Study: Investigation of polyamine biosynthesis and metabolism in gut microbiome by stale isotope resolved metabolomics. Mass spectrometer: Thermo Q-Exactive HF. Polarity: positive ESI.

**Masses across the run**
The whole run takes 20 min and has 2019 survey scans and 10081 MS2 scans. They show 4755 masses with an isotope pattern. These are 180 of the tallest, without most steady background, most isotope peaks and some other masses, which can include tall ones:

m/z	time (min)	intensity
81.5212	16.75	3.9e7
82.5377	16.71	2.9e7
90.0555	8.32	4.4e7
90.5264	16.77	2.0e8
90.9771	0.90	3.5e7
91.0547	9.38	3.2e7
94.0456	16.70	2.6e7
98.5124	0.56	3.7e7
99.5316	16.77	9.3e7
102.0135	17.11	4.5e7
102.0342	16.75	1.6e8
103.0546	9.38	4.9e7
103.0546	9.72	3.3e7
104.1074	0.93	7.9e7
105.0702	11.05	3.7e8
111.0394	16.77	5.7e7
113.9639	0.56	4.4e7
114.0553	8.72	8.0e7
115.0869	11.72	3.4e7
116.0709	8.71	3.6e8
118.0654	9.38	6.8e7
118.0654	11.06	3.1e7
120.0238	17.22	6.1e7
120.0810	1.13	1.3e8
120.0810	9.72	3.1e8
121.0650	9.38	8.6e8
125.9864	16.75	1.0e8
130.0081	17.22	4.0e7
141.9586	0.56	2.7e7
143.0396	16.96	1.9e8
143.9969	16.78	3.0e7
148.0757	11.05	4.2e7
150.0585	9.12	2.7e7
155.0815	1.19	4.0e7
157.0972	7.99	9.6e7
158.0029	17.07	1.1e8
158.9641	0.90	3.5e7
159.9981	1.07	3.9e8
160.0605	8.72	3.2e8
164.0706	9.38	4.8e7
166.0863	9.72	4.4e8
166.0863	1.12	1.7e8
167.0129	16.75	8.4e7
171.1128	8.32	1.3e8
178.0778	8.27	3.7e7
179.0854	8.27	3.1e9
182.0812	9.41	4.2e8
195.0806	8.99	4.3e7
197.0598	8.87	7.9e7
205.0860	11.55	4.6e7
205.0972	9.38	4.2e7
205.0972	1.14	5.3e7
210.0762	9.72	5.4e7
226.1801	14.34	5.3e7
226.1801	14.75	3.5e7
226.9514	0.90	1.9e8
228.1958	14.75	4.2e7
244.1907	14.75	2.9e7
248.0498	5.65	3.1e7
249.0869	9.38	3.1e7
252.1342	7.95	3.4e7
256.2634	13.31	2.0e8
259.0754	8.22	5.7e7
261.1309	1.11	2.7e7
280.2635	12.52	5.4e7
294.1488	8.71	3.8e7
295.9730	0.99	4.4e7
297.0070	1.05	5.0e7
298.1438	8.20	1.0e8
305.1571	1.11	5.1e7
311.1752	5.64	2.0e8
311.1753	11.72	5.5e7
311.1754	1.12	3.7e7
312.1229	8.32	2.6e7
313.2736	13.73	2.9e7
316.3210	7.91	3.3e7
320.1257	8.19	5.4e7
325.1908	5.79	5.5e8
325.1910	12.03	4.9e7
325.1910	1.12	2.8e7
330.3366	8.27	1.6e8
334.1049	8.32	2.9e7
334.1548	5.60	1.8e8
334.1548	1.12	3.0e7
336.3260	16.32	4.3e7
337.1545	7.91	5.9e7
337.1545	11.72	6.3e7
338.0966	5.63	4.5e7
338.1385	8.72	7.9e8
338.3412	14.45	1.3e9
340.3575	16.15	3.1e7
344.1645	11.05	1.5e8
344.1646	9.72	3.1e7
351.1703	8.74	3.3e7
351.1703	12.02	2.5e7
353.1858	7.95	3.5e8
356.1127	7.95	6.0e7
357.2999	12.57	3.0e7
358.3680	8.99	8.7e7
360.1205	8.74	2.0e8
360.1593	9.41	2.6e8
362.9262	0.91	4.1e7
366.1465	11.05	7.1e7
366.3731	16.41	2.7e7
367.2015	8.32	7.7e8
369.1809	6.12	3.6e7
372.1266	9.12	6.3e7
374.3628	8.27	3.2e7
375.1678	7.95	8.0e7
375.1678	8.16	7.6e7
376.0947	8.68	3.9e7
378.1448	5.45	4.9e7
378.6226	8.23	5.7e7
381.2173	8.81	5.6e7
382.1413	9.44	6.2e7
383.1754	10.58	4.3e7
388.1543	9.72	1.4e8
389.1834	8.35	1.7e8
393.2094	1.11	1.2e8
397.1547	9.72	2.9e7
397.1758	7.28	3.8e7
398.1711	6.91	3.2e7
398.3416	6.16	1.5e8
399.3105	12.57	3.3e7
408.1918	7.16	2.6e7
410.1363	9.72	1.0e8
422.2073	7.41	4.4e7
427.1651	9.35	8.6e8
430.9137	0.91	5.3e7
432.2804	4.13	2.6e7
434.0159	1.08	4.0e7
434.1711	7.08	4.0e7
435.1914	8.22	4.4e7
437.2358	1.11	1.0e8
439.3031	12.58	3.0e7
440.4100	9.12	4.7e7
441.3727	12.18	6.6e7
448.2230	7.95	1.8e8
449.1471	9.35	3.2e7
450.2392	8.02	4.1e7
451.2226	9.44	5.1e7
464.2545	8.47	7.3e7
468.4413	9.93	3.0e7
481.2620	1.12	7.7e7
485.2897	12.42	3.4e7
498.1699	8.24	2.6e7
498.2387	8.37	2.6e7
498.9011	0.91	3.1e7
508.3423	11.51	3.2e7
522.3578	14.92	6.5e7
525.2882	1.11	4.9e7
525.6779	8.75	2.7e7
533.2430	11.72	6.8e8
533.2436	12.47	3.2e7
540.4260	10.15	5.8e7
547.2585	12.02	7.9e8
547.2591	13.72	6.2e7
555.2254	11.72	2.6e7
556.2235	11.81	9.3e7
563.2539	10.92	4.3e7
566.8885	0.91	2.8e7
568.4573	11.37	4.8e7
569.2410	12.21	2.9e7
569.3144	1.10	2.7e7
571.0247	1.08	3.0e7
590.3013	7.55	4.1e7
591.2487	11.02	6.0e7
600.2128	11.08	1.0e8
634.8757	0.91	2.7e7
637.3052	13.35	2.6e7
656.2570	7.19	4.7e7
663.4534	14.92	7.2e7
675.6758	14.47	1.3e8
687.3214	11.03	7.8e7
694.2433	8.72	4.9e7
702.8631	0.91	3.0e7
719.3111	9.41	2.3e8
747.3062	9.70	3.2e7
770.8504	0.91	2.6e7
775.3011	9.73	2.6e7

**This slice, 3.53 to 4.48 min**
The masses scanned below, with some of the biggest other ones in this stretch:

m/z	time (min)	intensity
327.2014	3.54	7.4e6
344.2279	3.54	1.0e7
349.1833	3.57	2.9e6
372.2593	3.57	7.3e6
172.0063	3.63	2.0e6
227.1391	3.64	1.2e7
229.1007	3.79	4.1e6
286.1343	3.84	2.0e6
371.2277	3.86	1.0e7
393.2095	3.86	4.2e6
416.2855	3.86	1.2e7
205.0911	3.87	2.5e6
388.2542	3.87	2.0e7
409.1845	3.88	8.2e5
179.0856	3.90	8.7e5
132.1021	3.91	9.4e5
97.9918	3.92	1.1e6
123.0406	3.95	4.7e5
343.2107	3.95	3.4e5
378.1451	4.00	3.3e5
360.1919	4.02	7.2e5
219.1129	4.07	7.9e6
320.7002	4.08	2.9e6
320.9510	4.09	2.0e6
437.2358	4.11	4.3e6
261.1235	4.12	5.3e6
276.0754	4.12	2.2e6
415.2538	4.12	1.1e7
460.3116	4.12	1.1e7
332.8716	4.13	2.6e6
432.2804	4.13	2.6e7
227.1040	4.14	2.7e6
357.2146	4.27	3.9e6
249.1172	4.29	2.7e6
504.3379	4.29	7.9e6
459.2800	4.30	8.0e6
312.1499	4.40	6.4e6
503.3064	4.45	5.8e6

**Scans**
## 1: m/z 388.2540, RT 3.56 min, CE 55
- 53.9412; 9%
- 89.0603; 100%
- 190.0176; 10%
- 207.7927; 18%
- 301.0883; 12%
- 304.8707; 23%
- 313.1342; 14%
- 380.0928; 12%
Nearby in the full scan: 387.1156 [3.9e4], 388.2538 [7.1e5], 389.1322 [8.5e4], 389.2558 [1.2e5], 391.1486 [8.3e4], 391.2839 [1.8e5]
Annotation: Likely Octaethylene glycol, OCCOCCOCCOCCOCCOCCOCCOCCO (C16H34O9, [M+NH4]+).
Annotated peaks: 89.0603 = C4H9O2+
Ranked candidates for C16H34O9 [M+NH4]+: Octaethylene glycol, OCCOCCOCCOCCOCCOCCOCCOCCO: 82%; not listed: 18%

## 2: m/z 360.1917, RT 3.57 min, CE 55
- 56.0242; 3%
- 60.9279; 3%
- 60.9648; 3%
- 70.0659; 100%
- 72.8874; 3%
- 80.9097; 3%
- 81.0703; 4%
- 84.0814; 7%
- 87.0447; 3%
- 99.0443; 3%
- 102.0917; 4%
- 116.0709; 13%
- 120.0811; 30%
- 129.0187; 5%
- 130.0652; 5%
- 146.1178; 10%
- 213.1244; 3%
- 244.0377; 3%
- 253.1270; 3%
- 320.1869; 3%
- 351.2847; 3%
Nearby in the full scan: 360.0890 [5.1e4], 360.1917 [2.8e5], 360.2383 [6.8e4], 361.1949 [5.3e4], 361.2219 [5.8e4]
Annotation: Likely formula C19H25N3O4 ([M+H]+, ion C19H26N3O4+). Likely class: Polypeptides.
Annotated peaks: 70.0659 = C4H8N+; 84.0814 = C5H10N+; 116.0709 = C5H10NO2+; 120.0811 = C8H10N+; 129.0187 = C5H5O4+; 130.0652 = C9H8N+; 146.1178 = C7H16NO2+
Ranked candidates for C19H25N3O4 [M+H]+: Phe-Pro-Pro, NC(Cc1ccccc1)C(=O)N1CCCC1C(=O)N1CCCC1C(=O)O: 31%; not listed: 69%

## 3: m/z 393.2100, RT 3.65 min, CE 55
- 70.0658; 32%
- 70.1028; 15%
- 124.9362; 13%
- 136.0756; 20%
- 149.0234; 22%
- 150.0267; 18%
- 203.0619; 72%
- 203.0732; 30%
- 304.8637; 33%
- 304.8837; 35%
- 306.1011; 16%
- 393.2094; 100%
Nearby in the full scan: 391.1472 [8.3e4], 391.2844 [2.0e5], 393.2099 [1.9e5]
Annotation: Appears at about the same time as scan 1, and the two masses fit one molecule, C16H34O9, as [M+NH4]+ there and [M+Na]+ here. Going by this scan only: Fragments with one fitting formula: 149.0234 C8H5O3+, 70.0658 C4H8N+. Commonly read as 149.0234 (phthalate), 70.0658 (proline immonium), though other structures fit.

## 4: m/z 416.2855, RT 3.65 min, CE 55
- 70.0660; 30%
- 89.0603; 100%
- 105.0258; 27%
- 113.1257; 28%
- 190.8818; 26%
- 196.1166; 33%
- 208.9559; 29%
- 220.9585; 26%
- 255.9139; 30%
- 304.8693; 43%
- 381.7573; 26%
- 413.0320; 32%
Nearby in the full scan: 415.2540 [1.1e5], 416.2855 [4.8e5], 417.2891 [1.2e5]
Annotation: Ion formula probably C18H42NO9+. A better scan would help confirm this. Some main peaks are unassigned, so the spectrum may be mixed.

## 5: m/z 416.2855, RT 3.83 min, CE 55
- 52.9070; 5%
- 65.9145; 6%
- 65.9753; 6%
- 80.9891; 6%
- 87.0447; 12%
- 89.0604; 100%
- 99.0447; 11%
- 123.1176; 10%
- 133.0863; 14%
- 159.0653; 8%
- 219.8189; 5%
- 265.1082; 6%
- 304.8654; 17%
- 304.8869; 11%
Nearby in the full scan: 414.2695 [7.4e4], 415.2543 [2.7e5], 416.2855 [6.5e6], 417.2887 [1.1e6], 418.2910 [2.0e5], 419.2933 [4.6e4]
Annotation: Tentatively OCCOCCOCCOCCCOCCCOCCOCCOCCO or a related isomer (C18H38O9, [M+NH4]+).
Annotated peaks: 87.0447 = C4H7O2+; 89.0604 = C4H9O2+; 99.0447 = C5H7O2+; 123.1176 = C9H15+; 133.0863 = C6H13O3+; 159.0653 = C7H11O4+
Ranked candidates for C18H38O9 [M+NH4]+: OCCOCCOCCOCCCOCCCOCCOCCOCCO: 34%; OCCOCCOCCOCCCCOCCOCCOCCOCCO: 17%; not listed: 49%

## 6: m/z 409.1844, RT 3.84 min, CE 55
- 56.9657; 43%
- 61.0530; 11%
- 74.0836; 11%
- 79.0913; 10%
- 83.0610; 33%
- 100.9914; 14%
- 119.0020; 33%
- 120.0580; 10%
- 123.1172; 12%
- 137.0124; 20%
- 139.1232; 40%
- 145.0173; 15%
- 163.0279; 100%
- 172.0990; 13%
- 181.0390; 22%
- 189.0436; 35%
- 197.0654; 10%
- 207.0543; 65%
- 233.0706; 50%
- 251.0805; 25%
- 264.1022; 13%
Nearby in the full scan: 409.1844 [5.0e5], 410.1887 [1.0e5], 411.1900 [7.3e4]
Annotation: This mass peaks at the same time as that of scan 1, and the two masses fit one molecule, C16H34O9, as [M+NH4]+ there and [M+K]+ here. So this ion is probably C16H34KO9+.

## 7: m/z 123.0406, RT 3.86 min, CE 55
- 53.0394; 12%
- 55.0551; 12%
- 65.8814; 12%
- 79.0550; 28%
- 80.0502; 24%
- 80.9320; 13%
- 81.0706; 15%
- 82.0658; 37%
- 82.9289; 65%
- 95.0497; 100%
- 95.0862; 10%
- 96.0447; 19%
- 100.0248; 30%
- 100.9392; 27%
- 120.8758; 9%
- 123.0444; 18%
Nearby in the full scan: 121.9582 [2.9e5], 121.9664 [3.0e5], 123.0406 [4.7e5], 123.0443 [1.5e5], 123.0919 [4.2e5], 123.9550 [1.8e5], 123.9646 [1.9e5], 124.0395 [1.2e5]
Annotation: No annotation. The spectrum may be mixed.

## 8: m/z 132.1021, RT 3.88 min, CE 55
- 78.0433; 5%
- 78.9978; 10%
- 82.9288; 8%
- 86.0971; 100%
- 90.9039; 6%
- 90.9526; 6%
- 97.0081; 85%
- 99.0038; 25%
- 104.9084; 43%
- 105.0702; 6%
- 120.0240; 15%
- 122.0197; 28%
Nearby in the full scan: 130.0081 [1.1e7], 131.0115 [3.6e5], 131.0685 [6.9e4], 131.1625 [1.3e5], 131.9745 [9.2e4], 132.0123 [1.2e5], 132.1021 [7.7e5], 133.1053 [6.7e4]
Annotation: Likely formula C6H13NO2 ([M+H]+, ion C6H14NO2+). Some main peaks are unassigned, so the spectrum may be mixed.

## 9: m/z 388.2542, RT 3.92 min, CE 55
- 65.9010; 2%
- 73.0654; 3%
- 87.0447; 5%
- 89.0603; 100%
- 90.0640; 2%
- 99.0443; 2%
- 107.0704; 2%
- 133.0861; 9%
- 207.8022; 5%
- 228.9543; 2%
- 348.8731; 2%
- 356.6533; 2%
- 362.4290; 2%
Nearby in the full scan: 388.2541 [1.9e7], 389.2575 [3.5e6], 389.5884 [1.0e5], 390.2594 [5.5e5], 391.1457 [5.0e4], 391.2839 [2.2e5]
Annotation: Likely Octaethylene glycol, OCCOCCOCCOCCOCCOCCOCCOCCO (C16H34O9, [M+NH4]+). Likely class: Organooxygen compounds.
Annotated peaks: 87.0447 = C4H7O2+; 89.0603 = C4H9O2+; 133.0861 = C6H13O3+
Ranked candidates for C16H34O9 [M+NH4]+: Octaethylene glycol, OCCOCCOCCOCCOCCOCCOCCOCCO: 88%; not listed: 12%

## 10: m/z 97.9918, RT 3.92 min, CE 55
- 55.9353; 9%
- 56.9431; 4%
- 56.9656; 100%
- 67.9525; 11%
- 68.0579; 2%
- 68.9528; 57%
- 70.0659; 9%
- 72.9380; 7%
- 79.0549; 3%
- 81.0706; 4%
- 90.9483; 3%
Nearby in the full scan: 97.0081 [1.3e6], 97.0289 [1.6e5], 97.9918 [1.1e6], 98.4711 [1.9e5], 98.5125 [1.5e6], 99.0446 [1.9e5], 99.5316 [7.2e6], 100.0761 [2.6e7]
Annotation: Reads as inorganic or metal-containing ion. The spectrum may be mixed.

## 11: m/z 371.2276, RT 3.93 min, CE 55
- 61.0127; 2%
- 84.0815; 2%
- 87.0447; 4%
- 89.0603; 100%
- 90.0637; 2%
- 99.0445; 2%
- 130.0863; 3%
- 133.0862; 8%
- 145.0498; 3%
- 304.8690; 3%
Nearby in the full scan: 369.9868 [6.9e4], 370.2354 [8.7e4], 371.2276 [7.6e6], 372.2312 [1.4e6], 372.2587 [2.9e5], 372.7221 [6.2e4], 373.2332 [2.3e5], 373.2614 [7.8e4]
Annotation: This mass peaks at the same time as that of scan 1, and the two masses fit one molecule, C16H34O9, as [M+NH4]+ there and [M+H]+ here. Likely Octaethylene glycol, OCCOCCOCCOCCOCCOCCOCCOCCO (C16H34O9, [M+H]+). This ion alone may not settle the call.
Annotated peaks: 87.0447 = C4H7O2+; 89.0603 = C4H9O2+; 133.0862 = C6H13O3+

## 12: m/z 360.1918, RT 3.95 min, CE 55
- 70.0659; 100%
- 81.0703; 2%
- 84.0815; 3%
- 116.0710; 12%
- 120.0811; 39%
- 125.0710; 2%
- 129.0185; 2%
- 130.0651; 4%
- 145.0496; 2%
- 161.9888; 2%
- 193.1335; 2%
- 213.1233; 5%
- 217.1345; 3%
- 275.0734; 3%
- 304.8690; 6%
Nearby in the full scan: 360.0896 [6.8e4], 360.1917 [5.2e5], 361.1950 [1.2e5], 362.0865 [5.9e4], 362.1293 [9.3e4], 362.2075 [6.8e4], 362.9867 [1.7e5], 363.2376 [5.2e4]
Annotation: Likely formula C19H25N3O4 ([M+H]+, ion C19H26N3O4+). Likely class: Polypeptides.
Annotated peaks: 70.0659 = C4H8N+; 116.0710 = C5H10NO2+; 120.0811 = C8H10N+; 213.1233 = C10H17N2O3+
Ranked candidates for C19H25N3O4 [M+H]+: Phe-Pro-Pro, NC(Cc1ccccc1)C(=O)N1CCCC1C(=O)N1CCCC1C(=O)O: 32%; not listed: 68%

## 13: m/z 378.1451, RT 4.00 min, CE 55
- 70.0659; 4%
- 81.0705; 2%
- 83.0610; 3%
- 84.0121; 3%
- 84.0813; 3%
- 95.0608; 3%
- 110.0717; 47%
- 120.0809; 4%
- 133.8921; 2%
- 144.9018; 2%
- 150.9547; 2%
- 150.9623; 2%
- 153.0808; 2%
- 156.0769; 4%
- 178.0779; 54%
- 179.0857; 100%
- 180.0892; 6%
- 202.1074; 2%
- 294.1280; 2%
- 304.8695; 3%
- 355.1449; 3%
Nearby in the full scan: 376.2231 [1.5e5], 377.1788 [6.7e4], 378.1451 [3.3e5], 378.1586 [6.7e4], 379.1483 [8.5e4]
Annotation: Likely formula C21H19N3O4 ([M+H]+, ion C21H20N3O4+).
Annotated peaks: 70.0659 = C4H8N+; 110.0717 = C5H8N3+; 120.0809 = C8H10N+; 156.0769 = C6H10N3O2+; 178.0779 = C14H10+•; 179.0857 = C14H11+
Ranked candidates for C21H19N3O4 [M+H]+: O=C(NC(Cc1cnc[nH]1)C(=O)O)OCC1c2ccccc2-c2ccccc21: 55%; NC(Cc1cnc[nH]1)(C(=O)O)C(=O)OCC1c2ccccc2-c2ccccc21: 4%; O=C(NC(Cc1ccn[nH]1)C(=O)O)OCC1c2ccccc2-c2ccccc21: 4%; O=C(NC(Cn1cccn1)C(=O)O)OCC1c2ccccc2-c2ccccc21: 3%; not listed: 34%

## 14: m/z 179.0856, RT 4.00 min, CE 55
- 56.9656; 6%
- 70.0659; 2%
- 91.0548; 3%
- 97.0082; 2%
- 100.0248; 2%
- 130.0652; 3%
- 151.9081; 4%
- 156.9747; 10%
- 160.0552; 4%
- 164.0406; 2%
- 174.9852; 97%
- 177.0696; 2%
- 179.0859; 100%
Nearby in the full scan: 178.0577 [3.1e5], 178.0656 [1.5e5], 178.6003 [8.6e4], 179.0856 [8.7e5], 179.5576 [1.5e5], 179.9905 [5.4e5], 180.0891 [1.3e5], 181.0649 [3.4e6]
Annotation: Composition C14H11+; not identified further. Possibly formed in the source.

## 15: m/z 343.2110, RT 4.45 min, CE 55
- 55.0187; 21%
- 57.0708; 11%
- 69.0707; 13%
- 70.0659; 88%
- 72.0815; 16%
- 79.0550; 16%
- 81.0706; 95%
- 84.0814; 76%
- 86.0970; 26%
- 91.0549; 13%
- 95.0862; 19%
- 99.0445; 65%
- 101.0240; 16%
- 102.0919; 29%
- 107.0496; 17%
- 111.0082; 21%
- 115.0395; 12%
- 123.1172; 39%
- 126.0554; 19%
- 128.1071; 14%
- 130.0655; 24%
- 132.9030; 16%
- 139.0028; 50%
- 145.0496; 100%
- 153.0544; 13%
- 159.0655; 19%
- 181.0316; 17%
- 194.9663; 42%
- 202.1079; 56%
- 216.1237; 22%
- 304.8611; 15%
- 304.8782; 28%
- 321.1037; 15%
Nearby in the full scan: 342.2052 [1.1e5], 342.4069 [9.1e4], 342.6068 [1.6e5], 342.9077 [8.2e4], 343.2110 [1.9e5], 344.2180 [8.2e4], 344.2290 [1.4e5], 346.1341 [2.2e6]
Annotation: Fragments with one fitting formula: 159.0655 C7H11O4+, 130.0655 C9H8N+, 128.1071 C7H14NO+, 126.0554 C6H8NO2+, 123.1172 C9H15+, 115.0395 C5H7O3+, 111.0082 C5H3O3+, 107.0496 C7H7O+, 102.0919 C5H12NO+, 101.0240 C4H5O3+, 99.0445 C5H7O2+, 95.0862 C7H11+, 91.0549 C7H7+, 86.0970 C5H12N+, 84.0814 C5H10N+, 81.0706 C6H9+, 79.0550 C6H7+, 72.0815 C4H10N+, 70.0659 C4H8N+. Commonly read as 130.0655 (indole methylene), 86.0970 (leucine or isoleucine immonium), 84.0814 (lysine or pipecolate immonium), though other structures fit. The spectrum may be mixed.

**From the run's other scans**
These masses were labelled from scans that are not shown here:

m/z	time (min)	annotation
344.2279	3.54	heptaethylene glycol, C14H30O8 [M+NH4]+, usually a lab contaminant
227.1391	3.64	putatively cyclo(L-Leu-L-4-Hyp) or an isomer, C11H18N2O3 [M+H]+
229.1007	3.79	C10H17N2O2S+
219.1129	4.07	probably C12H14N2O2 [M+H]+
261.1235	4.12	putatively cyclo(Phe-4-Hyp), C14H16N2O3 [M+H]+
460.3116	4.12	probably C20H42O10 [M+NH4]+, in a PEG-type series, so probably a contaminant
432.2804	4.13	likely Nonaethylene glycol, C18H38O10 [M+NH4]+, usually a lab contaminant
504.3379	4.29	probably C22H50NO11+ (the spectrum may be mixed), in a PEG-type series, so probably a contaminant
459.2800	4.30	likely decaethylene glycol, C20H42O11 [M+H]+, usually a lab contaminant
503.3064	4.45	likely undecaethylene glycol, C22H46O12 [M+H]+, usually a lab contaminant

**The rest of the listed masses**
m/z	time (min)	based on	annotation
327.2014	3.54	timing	probably [M+H]+ of the molecule that gives 344.2279 (heptaethylene glycol), usually a lab contaminant
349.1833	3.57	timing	probably [M+Na]+ of the molecule that gives 344.2279 (heptaethylene glycol), usually a lab contaminant
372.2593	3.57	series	probably a PEG-type polymer or detergent, one of a series 44.026 Da apart in neutral mass
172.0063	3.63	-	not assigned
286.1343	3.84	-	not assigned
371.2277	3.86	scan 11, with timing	probably [M+H]+ of the molecule that gives 388.2542 (likely Octaethylene glycol), usually a lab contaminant
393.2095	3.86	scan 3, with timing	probably [M+Na]+ of the molecule that gives 388.2542 (likely Octaethylene glycol), usually a lab contaminant
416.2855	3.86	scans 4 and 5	tentatively OCCOCCOCCOCCCOCCCOCCOCCOCCO or an isomer, C18H38O9 [M+NH4]+, usually a lab contaminant
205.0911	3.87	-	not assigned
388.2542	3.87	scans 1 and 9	likely Octaethylene glycol, C16H34O9 [M+NH4]+, usually a lab contaminant
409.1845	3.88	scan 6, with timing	probably [M+K]+ of the molecule that gives 388.2542 (likely Octaethylene glycol), usually a lab contaminant
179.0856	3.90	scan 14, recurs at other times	probably C14H11+ (perhaps background, or a peak's tail)
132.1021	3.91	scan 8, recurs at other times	probably C6H13NO2 [M+H]+ (the spectrum may be mixed) (perhaps background, or a peak's tail)
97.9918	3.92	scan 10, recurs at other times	probably an inorganic or metal-containing ion (perhaps background, or a peak's tail)
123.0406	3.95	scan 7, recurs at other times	not assigned (perhaps background, or a peak's tail)
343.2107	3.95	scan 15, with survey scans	probably an isotope peak of 342.8752
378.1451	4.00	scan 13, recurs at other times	probably C21H19N3O4 [M+H]+ (perhaps background, or a peak's tail)
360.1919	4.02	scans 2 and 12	probably C19H25N3O4 [M+H]+
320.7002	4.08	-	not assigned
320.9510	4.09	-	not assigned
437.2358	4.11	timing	probably [M+Na]+ of the molecule that gives 432.2804 (likely Nonaethylene glycol), usually a lab contaminant
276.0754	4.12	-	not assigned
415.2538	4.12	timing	probably [M+H]+ of the molecule that gives 432.2804 (likely Nonaethylene glycol), usually a lab contaminant
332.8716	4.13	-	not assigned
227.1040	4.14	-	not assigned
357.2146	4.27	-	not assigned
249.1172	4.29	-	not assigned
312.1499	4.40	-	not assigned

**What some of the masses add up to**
- At 3.54 min, 3 masses probably come from one molecule, heptaethylene glycol (C14H30O8), usually a lab contaminant: 344.2279 [M+NH4]+, 327.2014 [M+H]+ and 349.1833 [M+Na]+.
- At 3.87 min, 4 masses probably come from one molecule, likely Octaethylene glycol (C16H34O9), usually a lab contaminant: 388.2542 [M+NH4]+, 371.2277 [M+H]+, 393.2095 [M+Na]+ and 409.1845 [M+K]+.
- At 4.13 min, 3 masses probably come from one molecule, likely Nonaethylene glycol (C18H38O10), usually a lab contaminant: 432.2804 [M+NH4]+, 415.2538 [M+H]+ and 437.2358 [M+Na]+.